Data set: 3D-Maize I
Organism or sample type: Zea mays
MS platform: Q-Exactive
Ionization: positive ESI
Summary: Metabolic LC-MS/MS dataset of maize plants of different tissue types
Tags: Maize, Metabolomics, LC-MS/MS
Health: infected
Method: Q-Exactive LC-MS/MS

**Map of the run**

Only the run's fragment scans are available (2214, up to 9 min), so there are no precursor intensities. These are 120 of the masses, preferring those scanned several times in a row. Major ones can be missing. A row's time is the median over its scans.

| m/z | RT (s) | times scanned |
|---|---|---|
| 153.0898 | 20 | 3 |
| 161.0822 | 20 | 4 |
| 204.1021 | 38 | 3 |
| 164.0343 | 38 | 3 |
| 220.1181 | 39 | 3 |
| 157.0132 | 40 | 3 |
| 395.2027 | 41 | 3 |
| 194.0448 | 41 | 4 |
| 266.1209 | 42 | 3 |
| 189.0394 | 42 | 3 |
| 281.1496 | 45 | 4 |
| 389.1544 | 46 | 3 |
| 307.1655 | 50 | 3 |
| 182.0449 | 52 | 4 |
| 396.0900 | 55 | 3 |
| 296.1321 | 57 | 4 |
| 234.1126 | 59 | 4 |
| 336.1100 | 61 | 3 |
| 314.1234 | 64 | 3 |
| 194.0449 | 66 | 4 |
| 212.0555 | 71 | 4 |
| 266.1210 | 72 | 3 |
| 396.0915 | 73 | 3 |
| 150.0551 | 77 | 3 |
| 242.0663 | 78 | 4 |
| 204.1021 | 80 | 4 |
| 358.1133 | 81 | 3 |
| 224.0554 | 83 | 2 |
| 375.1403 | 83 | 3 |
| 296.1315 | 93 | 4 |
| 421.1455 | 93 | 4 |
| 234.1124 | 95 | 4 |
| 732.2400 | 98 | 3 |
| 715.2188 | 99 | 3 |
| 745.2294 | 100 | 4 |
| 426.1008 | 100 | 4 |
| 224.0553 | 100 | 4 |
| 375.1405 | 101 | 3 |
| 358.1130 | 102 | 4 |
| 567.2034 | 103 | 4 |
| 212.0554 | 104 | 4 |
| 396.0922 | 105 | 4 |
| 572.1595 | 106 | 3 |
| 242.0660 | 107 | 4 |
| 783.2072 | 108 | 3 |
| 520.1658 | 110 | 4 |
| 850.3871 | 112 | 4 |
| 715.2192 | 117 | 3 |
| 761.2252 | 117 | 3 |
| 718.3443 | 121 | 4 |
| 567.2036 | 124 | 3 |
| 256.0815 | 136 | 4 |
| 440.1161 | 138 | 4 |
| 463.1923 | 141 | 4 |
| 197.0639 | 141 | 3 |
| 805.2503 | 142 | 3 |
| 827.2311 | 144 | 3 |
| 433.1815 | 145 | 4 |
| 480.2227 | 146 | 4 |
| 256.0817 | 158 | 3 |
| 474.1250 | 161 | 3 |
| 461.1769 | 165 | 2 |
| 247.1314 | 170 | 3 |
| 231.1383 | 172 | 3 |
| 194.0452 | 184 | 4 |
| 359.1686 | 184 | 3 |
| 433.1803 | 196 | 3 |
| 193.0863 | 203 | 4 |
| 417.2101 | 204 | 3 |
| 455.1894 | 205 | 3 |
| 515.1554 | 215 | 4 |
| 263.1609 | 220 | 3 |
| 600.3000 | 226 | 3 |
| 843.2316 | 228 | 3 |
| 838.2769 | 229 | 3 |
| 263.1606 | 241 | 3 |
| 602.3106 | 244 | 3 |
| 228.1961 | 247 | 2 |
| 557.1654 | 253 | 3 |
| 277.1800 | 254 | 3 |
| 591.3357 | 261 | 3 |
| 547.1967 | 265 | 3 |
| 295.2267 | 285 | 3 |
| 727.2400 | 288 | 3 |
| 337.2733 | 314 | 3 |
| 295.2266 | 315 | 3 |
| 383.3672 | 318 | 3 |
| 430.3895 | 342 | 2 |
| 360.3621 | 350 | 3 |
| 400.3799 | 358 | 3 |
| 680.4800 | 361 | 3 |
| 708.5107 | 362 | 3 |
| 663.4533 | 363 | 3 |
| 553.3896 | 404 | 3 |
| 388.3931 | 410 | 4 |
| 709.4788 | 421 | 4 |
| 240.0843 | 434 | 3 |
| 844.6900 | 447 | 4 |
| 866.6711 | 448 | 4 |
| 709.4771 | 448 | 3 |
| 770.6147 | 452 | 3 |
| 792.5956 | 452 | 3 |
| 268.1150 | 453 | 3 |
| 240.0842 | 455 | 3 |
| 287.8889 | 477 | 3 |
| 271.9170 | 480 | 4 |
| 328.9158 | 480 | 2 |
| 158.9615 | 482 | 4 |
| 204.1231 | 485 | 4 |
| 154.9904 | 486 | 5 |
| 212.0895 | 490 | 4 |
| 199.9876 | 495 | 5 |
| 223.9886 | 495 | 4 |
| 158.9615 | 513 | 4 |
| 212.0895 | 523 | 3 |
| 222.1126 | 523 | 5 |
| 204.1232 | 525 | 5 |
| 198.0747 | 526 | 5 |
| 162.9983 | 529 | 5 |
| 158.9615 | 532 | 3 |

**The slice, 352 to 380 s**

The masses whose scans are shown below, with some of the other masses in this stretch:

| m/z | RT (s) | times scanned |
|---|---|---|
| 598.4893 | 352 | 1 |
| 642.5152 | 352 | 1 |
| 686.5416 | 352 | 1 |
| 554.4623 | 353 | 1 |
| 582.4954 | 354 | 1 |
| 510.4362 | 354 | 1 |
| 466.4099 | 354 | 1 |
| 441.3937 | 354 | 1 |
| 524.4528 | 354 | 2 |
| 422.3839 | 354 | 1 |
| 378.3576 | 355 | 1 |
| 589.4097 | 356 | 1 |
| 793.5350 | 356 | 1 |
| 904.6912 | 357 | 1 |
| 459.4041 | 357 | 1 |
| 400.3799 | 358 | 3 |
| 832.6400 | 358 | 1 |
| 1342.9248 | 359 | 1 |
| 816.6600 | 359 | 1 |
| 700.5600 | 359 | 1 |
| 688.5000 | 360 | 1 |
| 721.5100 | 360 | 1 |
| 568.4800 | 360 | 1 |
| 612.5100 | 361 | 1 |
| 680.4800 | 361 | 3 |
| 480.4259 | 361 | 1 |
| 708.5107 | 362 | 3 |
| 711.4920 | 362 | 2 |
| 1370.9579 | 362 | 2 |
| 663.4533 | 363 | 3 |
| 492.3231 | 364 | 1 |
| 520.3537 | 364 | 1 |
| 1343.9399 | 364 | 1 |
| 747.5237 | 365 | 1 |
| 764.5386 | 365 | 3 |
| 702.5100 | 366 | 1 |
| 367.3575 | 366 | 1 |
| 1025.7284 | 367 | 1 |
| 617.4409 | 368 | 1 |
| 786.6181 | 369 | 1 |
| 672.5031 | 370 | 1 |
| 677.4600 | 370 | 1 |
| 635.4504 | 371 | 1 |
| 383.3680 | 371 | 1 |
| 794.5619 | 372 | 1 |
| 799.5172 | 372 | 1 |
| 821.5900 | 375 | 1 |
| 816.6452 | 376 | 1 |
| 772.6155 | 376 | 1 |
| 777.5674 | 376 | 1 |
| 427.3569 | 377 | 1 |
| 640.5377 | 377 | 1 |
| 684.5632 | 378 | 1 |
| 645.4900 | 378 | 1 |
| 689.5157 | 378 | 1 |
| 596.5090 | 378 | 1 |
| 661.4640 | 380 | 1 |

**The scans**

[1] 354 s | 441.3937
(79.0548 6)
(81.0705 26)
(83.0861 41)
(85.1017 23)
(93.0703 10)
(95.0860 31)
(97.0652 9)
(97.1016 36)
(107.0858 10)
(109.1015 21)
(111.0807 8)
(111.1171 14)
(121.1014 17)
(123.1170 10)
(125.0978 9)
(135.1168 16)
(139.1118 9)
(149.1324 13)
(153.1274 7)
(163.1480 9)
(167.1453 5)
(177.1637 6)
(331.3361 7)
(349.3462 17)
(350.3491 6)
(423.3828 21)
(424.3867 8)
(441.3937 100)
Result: The ion is C27H53O4+. Estimated probability 1.00.
Peak formulas, by exact mass:
441.3937 C27H53O4+ (precursor)
423.3828 C27H51O3+ loss of H2O
349.3462 C24H45O+ loss of C3H8O3
331.3361 C24H43+
177.1637 C13H21+
163.1480 C12H19+
153.1274 C10H17O+
149.1324 C11H17+
139.1118 C9H15O+
135.1168 C10H15+
123.1170 C9H15+
121.1014 C9H13+
111.1171 C8H15+
111.0807 C7H11O+
109.1015 C8H13+
107.0858 C8H11+
97.1016 C7H13+
97.0652 C6H9O+
95.0860 C7H11+
93.0703 C7H9+
85.1017 C6H13+
83.0861 C6H11+
81.0705 C6H9+
79.0548 C6H7+

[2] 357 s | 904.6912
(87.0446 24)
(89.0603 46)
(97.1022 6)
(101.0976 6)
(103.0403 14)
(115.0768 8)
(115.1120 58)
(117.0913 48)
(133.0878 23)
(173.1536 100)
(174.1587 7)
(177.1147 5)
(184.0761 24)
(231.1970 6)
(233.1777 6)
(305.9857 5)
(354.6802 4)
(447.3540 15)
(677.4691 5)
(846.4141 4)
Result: Ion formula probably C46H98NO15+. Estimated probability 0.66.
Peak formulas, by exact mass:
231.1970 C13H27O3+
184.0761 C12H10NO+
173.1536 C10H21O2+
117.0913 C6H13O2+
115.1120 C7H15O+
97.1022 C7H13+
89.0603 C4H9O2+
87.0446 C4H7O2+

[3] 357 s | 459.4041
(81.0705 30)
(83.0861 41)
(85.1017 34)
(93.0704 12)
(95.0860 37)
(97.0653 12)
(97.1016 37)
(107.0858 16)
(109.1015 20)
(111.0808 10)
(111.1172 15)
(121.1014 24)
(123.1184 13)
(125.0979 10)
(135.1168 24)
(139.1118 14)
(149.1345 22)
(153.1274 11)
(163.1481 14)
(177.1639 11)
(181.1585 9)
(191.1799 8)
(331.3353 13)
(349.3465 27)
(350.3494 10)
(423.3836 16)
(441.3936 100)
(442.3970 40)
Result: Tentatively the lipid MG 24:0;O (C27H54O5, [M+H]+). Estimated probability 0.65.
Peak formulas, by exact mass:
441.3936 C27H53O4+ loss of H2O
423.3836 C27H51O3+ loss of 2 H2O
349.3465 C24H45O+
331.3353 C24H43+
191.1799 C14H23+
181.1585 C12H21O+
177.1639 C13H21+
163.1481 C12H19+
153.1274 C10H17O+
139.1118 C9H15O+
135.1168 C10H15+
121.1014 C9H13+
111.1172 C8H15+
111.0808 C7H11O+
109.1015 C8H13+
107.0858 C8H11+
97.1016 C7H13+
97.0653 C6H9O+
95.0860 C7H11+
93.0704 C7H9+
85.1017 C6H13+
83.0861 C6H11+
81.0705 C6H9+

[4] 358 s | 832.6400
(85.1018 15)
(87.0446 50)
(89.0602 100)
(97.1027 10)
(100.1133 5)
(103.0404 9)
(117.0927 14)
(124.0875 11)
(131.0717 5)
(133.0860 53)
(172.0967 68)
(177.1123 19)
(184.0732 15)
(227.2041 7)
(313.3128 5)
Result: Ion formula probably C42H90NO14+. Estimated probability 0.67.
Peak formulas, by exact mass:
177.1123 C8H17O4+
172.0967 C8H14NO3+
133.0860 C6H13O3+
89.0602 C4H9O2+
87.0446 C4H7O2+
85.1018 C6H13+

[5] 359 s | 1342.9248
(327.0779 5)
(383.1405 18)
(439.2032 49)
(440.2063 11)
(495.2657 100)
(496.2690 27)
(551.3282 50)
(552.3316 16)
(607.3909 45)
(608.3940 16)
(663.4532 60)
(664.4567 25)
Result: Ion formula probably C84H130NO8P2+. Another ion of the same compound would help confirm this. Some main peaks are unassigned, so the spectrum may be mixed.

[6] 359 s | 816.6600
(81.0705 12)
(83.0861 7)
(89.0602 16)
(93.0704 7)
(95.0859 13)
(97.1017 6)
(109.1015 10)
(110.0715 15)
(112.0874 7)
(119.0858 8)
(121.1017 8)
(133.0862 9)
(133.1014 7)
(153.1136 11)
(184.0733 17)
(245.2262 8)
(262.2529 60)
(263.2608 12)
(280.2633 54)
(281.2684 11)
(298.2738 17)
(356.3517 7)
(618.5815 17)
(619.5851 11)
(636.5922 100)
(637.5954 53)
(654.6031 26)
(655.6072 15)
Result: Ion C46H90NO10+, likely [M+H]+ of C46H89NO10; structure open. Estimated probability 0.83.
Peak formulas, by exact mass:
654.6031 C40H80NO5+ loss of C6H10O5
637.5954 C44H77O2+
636.5922 C40H78NO4+ loss of C6H12O6
619.5851 C44H75O+
618.5815 C40H76NO3+ loss of C6H14O7
356.3517 C22H46NO2+
298.2738 C18H36NO2+
280.2633 C18H34NO+
262.2529 C18H32N+
245.2262 C18H29+
133.1014 C10H13+
121.1017 C9H13+
119.0858 C9H11+
109.1015 C8H13+
97.1017 C7H13+
95.0859 C7H11+
93.0704 C7H9+
83.0861 C6H11+
81.0705 C6H9+

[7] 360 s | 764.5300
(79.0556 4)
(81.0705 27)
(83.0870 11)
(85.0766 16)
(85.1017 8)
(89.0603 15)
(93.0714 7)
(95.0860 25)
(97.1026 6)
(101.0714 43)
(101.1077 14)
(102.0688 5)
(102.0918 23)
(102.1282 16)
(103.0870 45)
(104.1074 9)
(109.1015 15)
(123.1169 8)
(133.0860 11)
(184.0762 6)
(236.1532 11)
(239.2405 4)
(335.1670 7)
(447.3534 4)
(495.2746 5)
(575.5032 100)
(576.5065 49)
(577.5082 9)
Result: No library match. Formula: undetermined. By mass alone: 133.0860 C6H13O3+, 123.1169 C9H15+, 109.1015 C8H13+, 104.1074 C5H14NO+, 103.0870 C4H11N2O+, 102.1282 C6H16N+, 102.0918 C5H12NO+, 101.1077 C5H13N2+, 101.0714 C4H9N2O+, 95.0860 C7H11+, 89.0603 C4H9O2+, 85.1017 C6H13+, 85.0766 C4H9N2+, 81.0705 C6H9+. Commonly read as 89.0603 (polyethylene glycol unit), though other structures fit.

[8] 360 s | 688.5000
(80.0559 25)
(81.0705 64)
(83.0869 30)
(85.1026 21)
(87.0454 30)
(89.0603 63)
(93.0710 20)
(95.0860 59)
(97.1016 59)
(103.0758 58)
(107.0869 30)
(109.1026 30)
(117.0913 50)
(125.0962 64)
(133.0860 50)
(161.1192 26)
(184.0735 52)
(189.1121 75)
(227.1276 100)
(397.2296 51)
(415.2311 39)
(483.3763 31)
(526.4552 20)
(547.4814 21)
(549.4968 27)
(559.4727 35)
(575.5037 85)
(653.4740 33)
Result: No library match. Formula: undetermined. Losses from the precursor: C2H8NO4P to 547.4814. By mass alone: 133.0860 C6H13O3+, 125.0962 C8H13O+, 117.0913 C6H13O2+, 103.0758 C5H11O2+, 97.1016 C7H13+, 95.0860 C7H11+, 89.0603 C4H9O2+, 81.0705 C6H9+. Commonly read as 133.0860 (polyethylene glycol unit), 89.0603 (polyethylene glycol unit), though other structures fit.

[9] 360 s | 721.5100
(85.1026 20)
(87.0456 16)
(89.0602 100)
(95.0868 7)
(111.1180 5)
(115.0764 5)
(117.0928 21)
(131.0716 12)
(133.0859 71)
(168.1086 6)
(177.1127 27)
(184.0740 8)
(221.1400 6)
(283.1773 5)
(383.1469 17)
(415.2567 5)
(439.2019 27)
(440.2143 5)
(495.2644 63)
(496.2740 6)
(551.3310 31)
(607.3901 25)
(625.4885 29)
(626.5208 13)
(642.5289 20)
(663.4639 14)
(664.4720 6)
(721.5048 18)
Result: Ion formula probably C38H73O12+.

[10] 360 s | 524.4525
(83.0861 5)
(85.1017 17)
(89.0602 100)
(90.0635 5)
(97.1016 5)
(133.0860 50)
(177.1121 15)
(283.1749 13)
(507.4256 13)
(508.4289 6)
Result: [M+NH4]+ of C28H58O7; a weak lead is CCCCCCCCCCCCCCCCOCCOCCOCCOCCOCCOCCO or something close to it. Estimated probability 0.57. Class: Organooxygen compounds.
Peak formulas, by exact mass:
507.4256 C28H59O7+ loss of NH3
283.1749 C12H27O7+
97.1016 C7H13+
85.1017 C6H13+
83.0861 C6H11+

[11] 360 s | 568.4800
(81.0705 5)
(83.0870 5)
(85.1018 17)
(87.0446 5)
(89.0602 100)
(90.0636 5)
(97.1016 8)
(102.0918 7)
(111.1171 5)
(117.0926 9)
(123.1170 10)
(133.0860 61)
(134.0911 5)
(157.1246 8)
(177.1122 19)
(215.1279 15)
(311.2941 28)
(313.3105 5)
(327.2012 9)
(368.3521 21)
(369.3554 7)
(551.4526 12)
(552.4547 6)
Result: [M+NH4]+ of C30H62O8; a weak lead is CCCCCCCCCCCCCCCCOCCOCCOCCOCCOCCOCCOCCO or something close to it. Estimated probability 0.66. Class: Organooxygen compounds.
Peak formulas, by exact mass:
551.4526 C30H63O8+ loss of NH3
327.2012 C14H31O8+
311.2941 C20H39O2+
215.1279 C11H19O4+
123.1170 C9H15+
111.1171 C8H15+
97.1016 C7H13+
87.0446 C4H7O2+
85.1018 C6H13+
81.0705 C6H9+

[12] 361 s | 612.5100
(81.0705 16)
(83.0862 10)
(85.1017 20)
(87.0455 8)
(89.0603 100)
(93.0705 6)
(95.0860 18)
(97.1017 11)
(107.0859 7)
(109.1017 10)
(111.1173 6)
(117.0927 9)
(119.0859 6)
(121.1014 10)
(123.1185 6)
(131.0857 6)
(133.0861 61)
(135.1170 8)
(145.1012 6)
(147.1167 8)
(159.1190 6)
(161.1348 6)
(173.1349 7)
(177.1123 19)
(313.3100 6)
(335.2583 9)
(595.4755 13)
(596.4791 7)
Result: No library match. Formula: undetermined. By mass alone: 147.1167 C11H15+, 145.1012 C11H13+, 135.1170 C10H15+, 133.0861 C6H13O3+, 131.0857 C10H11+, 121.1014 C9H13+, 119.0859 C9H11+, 111.1173 C8H15+, 109.1017 C8H13+, 107.0859 C8H11+, 97.1017 C7H13+, 95.0860 C7H11+, 93.0705 C7H9+, 89.0603 C4H9O2+, 85.1017 C6H13+, 83.0862 C6H11+, 81.0705 C6H9+. Commonly read as 133.0861 (polyethylene glycol unit), 89.0603 (polyethylene glycol unit), though other structures fit.

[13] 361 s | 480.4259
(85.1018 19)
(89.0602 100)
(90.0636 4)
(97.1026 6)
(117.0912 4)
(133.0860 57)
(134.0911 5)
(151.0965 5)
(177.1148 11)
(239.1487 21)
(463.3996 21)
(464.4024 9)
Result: Ion C26H58NO6+, likely [M+NH4]+ of C26H54O6; structure open. Estimated probability 0.96.
Peak formulas, by exact mass:
463.3996 C26H55O6+ loss of NH3
239.1487 C10H23O6+
151.0965 C6H15O4+
117.0912 C6H13O2+
85.1018 C6H13+
Candidates for C26H54O6 [M+NH4]+, with the chance of each:
2-[2-[2-[2-(2-hexadecoxyethoxy)ethoxy]ethoxy]ethoxy]ethanol, CCCCCCCCCCCCCCCCOCCOCCOCCOCCOCCO: 48%
not listed: 52%

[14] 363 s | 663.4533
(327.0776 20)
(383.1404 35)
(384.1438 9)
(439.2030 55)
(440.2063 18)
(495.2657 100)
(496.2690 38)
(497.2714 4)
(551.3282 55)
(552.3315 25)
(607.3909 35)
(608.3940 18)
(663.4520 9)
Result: [M+H]+ of Tris(2,4-di-tert-butylphenyl)phosphate (C42H63O4P); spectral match. c1c(C(C)(C)C)ccc(OP(=O)(Oc2ccc(C(C)(C)C)cc2C(C)(C)C)Oc2ccc(C(C)(C)C)cc2C(C)(C)C)c1C(C)(C)C.
Peak formulas, by exact mass:
663.4520 C42H64O4P+ (precursor)
607.3909 C38H56O4P+ loss of C4H8
551.3282 C34H48O4P+ loss of C8H16
495.2657 C30H40O4P+ loss of C12H24
439.2030 C26H32O4P+
383.1404 C22H24O4P+
327.0776 C18H16O4P+

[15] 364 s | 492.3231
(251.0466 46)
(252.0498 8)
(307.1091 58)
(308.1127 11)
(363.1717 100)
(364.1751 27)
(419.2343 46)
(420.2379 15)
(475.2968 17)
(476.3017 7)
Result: Tentatively bis(2,4-ditert-butylphenyl) hydrogen phosphate, CC(C)(C)c1ccc(OP(=O)(O)Oc2ccc(C(C)(C)C)cc2C(C)(C)C)c(C(C)(C)C)c1 (C28H43O4P, [M+NH4]+). Estimated probability 0.64. Class: Organic phosphoric acids and derivatives.
Peak formulas, by exact mass:
475.2968 C28H44O4P+ loss of NH3
419.2343 C24H36O4P+ loss of C4H11N
363.1717 C20H28O4P+ loss of C8H19N
307.1091 C16H20O4P+ loss of C12H27N
251.0466 C12H12O4P+
Candidates for C28H43O4P [M+NH4]+, with the chance of each:
bis(2,4-ditert-butylphenyl) hydrogen phosphate, CC(C)(C)c1ccc(OP(=O)(O)Oc2ccc(C(C)(C)C)cc2C(C)(C)C)c(C(C)(C)C)c1: 64%
bis(2,6-ditert-butylphenyl) hydrogen phosphate, CC(C)(C)c1cccc(C(C)(C)C)c1OP(=O)(O)Oc1c(C(C)(C)C)cccc1C(C)(C)C: 4%
bis(3,5-ditert-butylphenyl) hydrogen phosphate, CC(C)(C)c1cc(OP(=O)(O)Oc2cc(C(C)(C)C)cc(C(C)(C)C)c2)cc(C(C)(C)C)c1: 3%
not listed: 29%

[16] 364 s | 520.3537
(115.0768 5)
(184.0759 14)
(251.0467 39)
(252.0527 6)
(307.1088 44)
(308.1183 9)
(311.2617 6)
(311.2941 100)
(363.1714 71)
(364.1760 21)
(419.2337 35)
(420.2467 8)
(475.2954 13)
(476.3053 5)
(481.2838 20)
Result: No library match. Formula candidates: C32H46N3O3+, score 0.25. Losses from the precursor: C2H7N to 475.2954.

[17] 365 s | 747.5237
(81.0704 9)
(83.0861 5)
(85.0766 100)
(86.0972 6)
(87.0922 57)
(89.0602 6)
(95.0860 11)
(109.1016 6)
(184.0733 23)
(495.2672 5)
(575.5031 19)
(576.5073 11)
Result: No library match. Formula: undetermined. By mass alone: 109.1016 C8H13+, 95.0860 C7H11+, 89.0602 C4H9O2+, 87.0922 C4H11N2+, 86.0972 C5H12N+, 85.0766 C4H9N2+, 83.0861 C6H11+, 81.0704 C6H9+.

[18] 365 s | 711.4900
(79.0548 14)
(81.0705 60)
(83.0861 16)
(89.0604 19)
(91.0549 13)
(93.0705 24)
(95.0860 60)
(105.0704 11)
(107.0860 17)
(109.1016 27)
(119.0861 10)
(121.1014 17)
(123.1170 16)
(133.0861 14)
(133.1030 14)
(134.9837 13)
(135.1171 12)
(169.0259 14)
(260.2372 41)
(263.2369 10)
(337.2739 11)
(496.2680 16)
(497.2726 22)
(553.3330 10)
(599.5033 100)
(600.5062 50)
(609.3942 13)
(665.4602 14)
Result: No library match. Formula: undetermined. By mass alone: 135.1171 C10H15+, 133.0861 C6H13O3+, 123.1170 C9H15+, 121.1014 C9H13+, 119.0861 C9H11+, 109.1016 C8H13+, 107.0860 C8H11+, 105.0704 C8H9+, 95.0860 C7H11+, 93.0705 C7H9+, 91.0549 C7H7+, 89.0604 C4H9O2+, 83.0861 C6H11+, 81.0705 C6H9+, 79.0548 C6H7+. Commonly read as 89.0604 (polyethylene glycol unit), though other structures fit.

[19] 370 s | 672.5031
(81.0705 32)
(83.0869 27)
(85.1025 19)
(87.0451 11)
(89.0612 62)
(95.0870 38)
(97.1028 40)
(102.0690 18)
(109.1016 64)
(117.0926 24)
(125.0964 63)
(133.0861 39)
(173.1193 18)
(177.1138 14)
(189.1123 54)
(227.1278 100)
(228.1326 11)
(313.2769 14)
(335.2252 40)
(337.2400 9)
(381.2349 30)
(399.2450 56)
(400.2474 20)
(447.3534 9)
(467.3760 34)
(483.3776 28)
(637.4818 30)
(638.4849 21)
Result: The ion is C37H70NO9+. Estimated probability 0.97. Class: Glycerolipids.
Peak formulas, by exact mass:
467.3760 C28H51O5+
335.2252 C23H29NO+•
313.2769 C22H35N+•
227.1278 C12H19O4+
189.1123 C9H17O4+
173.1193 C12H15N+•
125.0964 C8H13O+
109.1016 C8H13+
87.0451 C4H7O2+
81.0705 C6H9+

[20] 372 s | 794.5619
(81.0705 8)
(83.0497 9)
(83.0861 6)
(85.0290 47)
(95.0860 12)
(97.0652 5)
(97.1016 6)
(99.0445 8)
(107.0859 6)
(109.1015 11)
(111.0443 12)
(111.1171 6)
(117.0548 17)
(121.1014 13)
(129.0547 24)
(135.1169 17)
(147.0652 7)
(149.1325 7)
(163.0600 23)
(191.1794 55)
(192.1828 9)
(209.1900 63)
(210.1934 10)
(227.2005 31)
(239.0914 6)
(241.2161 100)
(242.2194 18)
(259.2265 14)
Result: Ion C41H80NO13+, likely [M+NH4]+ of C41H76O13; structure open. Estimated probability 0.99.
Peak formulas, by exact mass:
259.2265 C15H31O3+
241.2161 C15H29O2+
239.0914 C12H15O5+
227.2005 C14H27O2+
209.1900 C14H25O+
191.1794 C14H23+
163.0600 C6H11O5+
149.1325 C11H17+
147.0652 C6H11O4+
135.1169 C10H15+
129.0547 C6H9O3+
121.1014 C9H13+
117.0548 C5H9O3+
111.1171 C8H15+
111.0443 C6H7O2+
109.1015 C8H13+
107.0859 C8H11+
99.0445 C5H7O2+
97.1016 C7H13+
97.0652 C6H9O+
95.0860 C7H11+
85.0290 C4H5O2+
83.0861 C6H11+
83.0497 C5H7O+
81.0705 C6H9+

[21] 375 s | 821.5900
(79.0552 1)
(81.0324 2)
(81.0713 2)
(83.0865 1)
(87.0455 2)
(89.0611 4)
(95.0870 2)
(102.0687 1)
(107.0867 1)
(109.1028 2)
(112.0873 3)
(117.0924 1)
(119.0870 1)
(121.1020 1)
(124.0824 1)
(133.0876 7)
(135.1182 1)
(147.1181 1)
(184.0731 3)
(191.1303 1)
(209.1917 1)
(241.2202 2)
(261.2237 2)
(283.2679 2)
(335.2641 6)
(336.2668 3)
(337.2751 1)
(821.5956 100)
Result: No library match. Formula: undetermined. By mass alone: 121.1020 C9H13+, 112.0873 C5H10N3+.

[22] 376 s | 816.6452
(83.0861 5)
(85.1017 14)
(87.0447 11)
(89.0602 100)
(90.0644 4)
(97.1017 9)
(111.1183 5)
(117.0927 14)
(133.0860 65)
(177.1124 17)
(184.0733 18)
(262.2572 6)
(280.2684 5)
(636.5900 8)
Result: Ion C42H90NO13+, likely [M+NH4]+ of C42H86O13; structure open. Estimated probability 0.94. Class: Organooxygen compounds.
Peak formulas, by exact mass:
177.1124 C8H17O4+
133.0860 C6H13O3+
97.1017 C7H13+
89.0602 C4H9O2+
87.0447 C4H7O2+
85.1017 C6H13+
83.0861 C6H11+

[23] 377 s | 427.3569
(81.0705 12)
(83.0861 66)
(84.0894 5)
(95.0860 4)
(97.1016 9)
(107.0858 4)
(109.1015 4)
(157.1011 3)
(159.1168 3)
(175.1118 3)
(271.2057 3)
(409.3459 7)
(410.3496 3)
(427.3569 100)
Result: The ion is C29H47O2+. Estimated probability 1.00. Class: Steroids and steroid derivatives.
Peak formulas, by exact mass:
427.3569 C29H47O2+ (precursor)
409.3459 C29H45O+ loss of H2O
271.2057 C19H27O+ loss of C10H20O
175.1118 C12H15O+
159.1168 C12H15+
157.1011 C12H13+
109.1015 C8H13+
107.0858 C8H11+
97.1016 C7H13+
95.0860 C7H11+
83.0861 C6H11+
81.0705 C6H9+

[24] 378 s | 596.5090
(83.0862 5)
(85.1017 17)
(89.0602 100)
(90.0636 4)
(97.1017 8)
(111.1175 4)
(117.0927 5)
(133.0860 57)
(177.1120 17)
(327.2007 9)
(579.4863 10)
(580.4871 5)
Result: Ion C32H70NO8+, likely [M+NH4]+ of C32H66O8; structure open. Estimated probability 0.96. Class: Organooxygen compounds.
Peak formulas, by exact mass:
579.4863 C32H67O8+ loss of NH3
327.2007 C14H31O8+
111.1175 C8H15+
97.1017 C7H13+
85.1017 C6H13+
83.0862 C6H11+
Candidates for C32H66O8 [M+NH4]+, with the chance of each:
CCCCCCCCCCCCCCCCCCOCCOCCOCCOCCOCCOCCOCCO: 51%
not listed: 49%

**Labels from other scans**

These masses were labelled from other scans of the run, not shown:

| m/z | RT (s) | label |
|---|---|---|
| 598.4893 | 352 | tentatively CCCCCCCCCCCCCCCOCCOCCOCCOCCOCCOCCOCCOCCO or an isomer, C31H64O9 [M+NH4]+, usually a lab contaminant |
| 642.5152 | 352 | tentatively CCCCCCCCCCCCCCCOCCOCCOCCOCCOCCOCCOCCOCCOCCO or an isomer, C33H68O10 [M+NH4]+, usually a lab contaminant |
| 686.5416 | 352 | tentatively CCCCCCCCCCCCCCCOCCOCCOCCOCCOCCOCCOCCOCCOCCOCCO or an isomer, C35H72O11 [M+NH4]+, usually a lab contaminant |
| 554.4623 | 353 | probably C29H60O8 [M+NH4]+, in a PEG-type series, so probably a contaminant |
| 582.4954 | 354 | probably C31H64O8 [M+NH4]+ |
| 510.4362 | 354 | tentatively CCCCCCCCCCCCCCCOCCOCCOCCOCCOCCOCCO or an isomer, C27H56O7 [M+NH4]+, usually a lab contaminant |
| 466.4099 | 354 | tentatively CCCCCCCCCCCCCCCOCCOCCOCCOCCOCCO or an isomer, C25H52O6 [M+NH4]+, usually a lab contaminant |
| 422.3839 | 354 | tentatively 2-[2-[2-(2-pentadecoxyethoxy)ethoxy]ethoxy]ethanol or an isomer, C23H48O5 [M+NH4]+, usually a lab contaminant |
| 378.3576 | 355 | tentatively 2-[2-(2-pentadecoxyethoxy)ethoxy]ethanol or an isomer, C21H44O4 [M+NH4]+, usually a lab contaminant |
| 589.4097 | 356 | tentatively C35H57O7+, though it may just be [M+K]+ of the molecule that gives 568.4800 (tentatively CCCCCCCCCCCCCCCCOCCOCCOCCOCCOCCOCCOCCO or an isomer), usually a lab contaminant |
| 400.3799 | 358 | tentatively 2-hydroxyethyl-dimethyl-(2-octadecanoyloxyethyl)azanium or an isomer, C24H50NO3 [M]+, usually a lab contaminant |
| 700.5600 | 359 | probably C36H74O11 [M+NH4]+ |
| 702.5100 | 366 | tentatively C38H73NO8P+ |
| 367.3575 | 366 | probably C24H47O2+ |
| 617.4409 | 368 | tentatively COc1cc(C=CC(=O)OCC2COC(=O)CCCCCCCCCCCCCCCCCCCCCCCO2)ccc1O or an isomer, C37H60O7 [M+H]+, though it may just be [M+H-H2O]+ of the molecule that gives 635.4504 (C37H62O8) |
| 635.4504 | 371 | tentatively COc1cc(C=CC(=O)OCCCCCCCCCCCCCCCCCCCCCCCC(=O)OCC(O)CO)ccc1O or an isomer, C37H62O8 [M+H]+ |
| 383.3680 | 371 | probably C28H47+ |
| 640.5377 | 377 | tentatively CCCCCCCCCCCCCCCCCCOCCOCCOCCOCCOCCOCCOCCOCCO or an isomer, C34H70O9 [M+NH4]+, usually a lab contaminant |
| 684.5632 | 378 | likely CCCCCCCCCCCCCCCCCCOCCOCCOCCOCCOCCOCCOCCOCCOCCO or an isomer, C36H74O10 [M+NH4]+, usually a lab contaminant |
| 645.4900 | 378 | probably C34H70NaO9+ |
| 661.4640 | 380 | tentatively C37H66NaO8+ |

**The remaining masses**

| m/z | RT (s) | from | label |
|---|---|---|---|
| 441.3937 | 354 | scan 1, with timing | probably [M+H-H2O]+ of the molecule that gives 459.4041 (tentatively MG 24:0;O) |
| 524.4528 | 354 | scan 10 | tentatively CCCCCCCCCCCCCCCCOCCOCCOCCOCCOCCOCCO or an isomer, C28H58O7 [M+NH4]+, usually a lab contaminant |
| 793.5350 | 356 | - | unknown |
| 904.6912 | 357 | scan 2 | tentatively C46H98NO15+ |
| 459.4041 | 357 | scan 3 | tentatively MG 24:0;O, C27H54O5 [M+H]+ |
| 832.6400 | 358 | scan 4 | tentatively C42H90NO14+ |
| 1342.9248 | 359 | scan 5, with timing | probably [2M+NH4]+ of the molecule that gives 663.4533 (putatively Tris(2,4-di-tert-butylphenyl)phosphate), usually a lab contaminant |
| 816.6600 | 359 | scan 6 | probably C46H89NO10 [M+H]+ |
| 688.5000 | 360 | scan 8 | unknown |
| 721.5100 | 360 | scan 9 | tentatively C38H73O12+ |
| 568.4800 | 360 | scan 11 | tentatively CCCCCCCCCCCCCCCCOCCOCCOCCOCCOCCOCCOCCO or an isomer, C30H62O8 [M+NH4]+, usually a lab contaminant |
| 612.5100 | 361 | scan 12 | unknown |
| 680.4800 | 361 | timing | probably [M+NH4]+ of the molecule that gives 663.4533 (putatively Tris(2,4-di-tert-butylphenyl)phosphate), usually a lab contaminant |
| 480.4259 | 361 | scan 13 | probably C26H54O6 [M+NH4]+ |
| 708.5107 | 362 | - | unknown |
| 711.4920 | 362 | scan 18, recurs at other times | unknown (perhaps background, or a peak's tail) |
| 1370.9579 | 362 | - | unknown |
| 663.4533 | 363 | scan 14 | putatively Tris(2,4-di-tert-butylphenyl)phosphate, C42H63O4P [M+H]+, usually a lab contaminant |
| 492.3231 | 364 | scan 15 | tentatively bis(2,4-ditert-butylphenyl) hydrogen phosphate, C28H43O4P [M+NH4]+, usually a lab contaminant |
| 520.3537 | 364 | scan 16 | unknown |
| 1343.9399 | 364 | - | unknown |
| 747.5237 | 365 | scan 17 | unknown |
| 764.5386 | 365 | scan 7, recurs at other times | unknown (perhaps background, or a peak's tail) |
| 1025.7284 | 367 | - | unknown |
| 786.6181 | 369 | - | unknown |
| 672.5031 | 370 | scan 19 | C37H70NO9+ |
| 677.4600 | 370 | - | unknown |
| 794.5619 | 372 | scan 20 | probably C41H76O13 [M+NH4]+ |
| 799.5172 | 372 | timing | probably [M+Na]+ of the molecule that gives 794.5619 (C41H76O13) |
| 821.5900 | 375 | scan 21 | unknown |
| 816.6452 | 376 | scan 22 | probably C42H86O13 [M+NH4]+ |
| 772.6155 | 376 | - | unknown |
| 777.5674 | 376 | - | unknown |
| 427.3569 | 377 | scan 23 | C29H47O2+ |
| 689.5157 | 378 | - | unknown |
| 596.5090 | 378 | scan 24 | probably C32H66O8 [M+NH4]+ |

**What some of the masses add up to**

- At 357 s, 2 masses probably come from one molecule, tentatively MG 24:0;O (C27H54O5): 459.4041 [M+H]+ and 441.3937 [M+H-H2O]+.
- At 363 s, 3 masses probably come from one molecule, putatively Tris(2,4-di-tert-butylphenyl)phosphate (C42H63O4P), usually a lab contaminant: 663.4533 [M+H]+, 680.4800 [M+NH4]+ and 1342.9248 [2M+NH4]+.
- At 372 s, 2 masses probably come from one molecule, C41H76O13: 794.5619 [M+NH4]+ and 799.5172 [M+Na]+.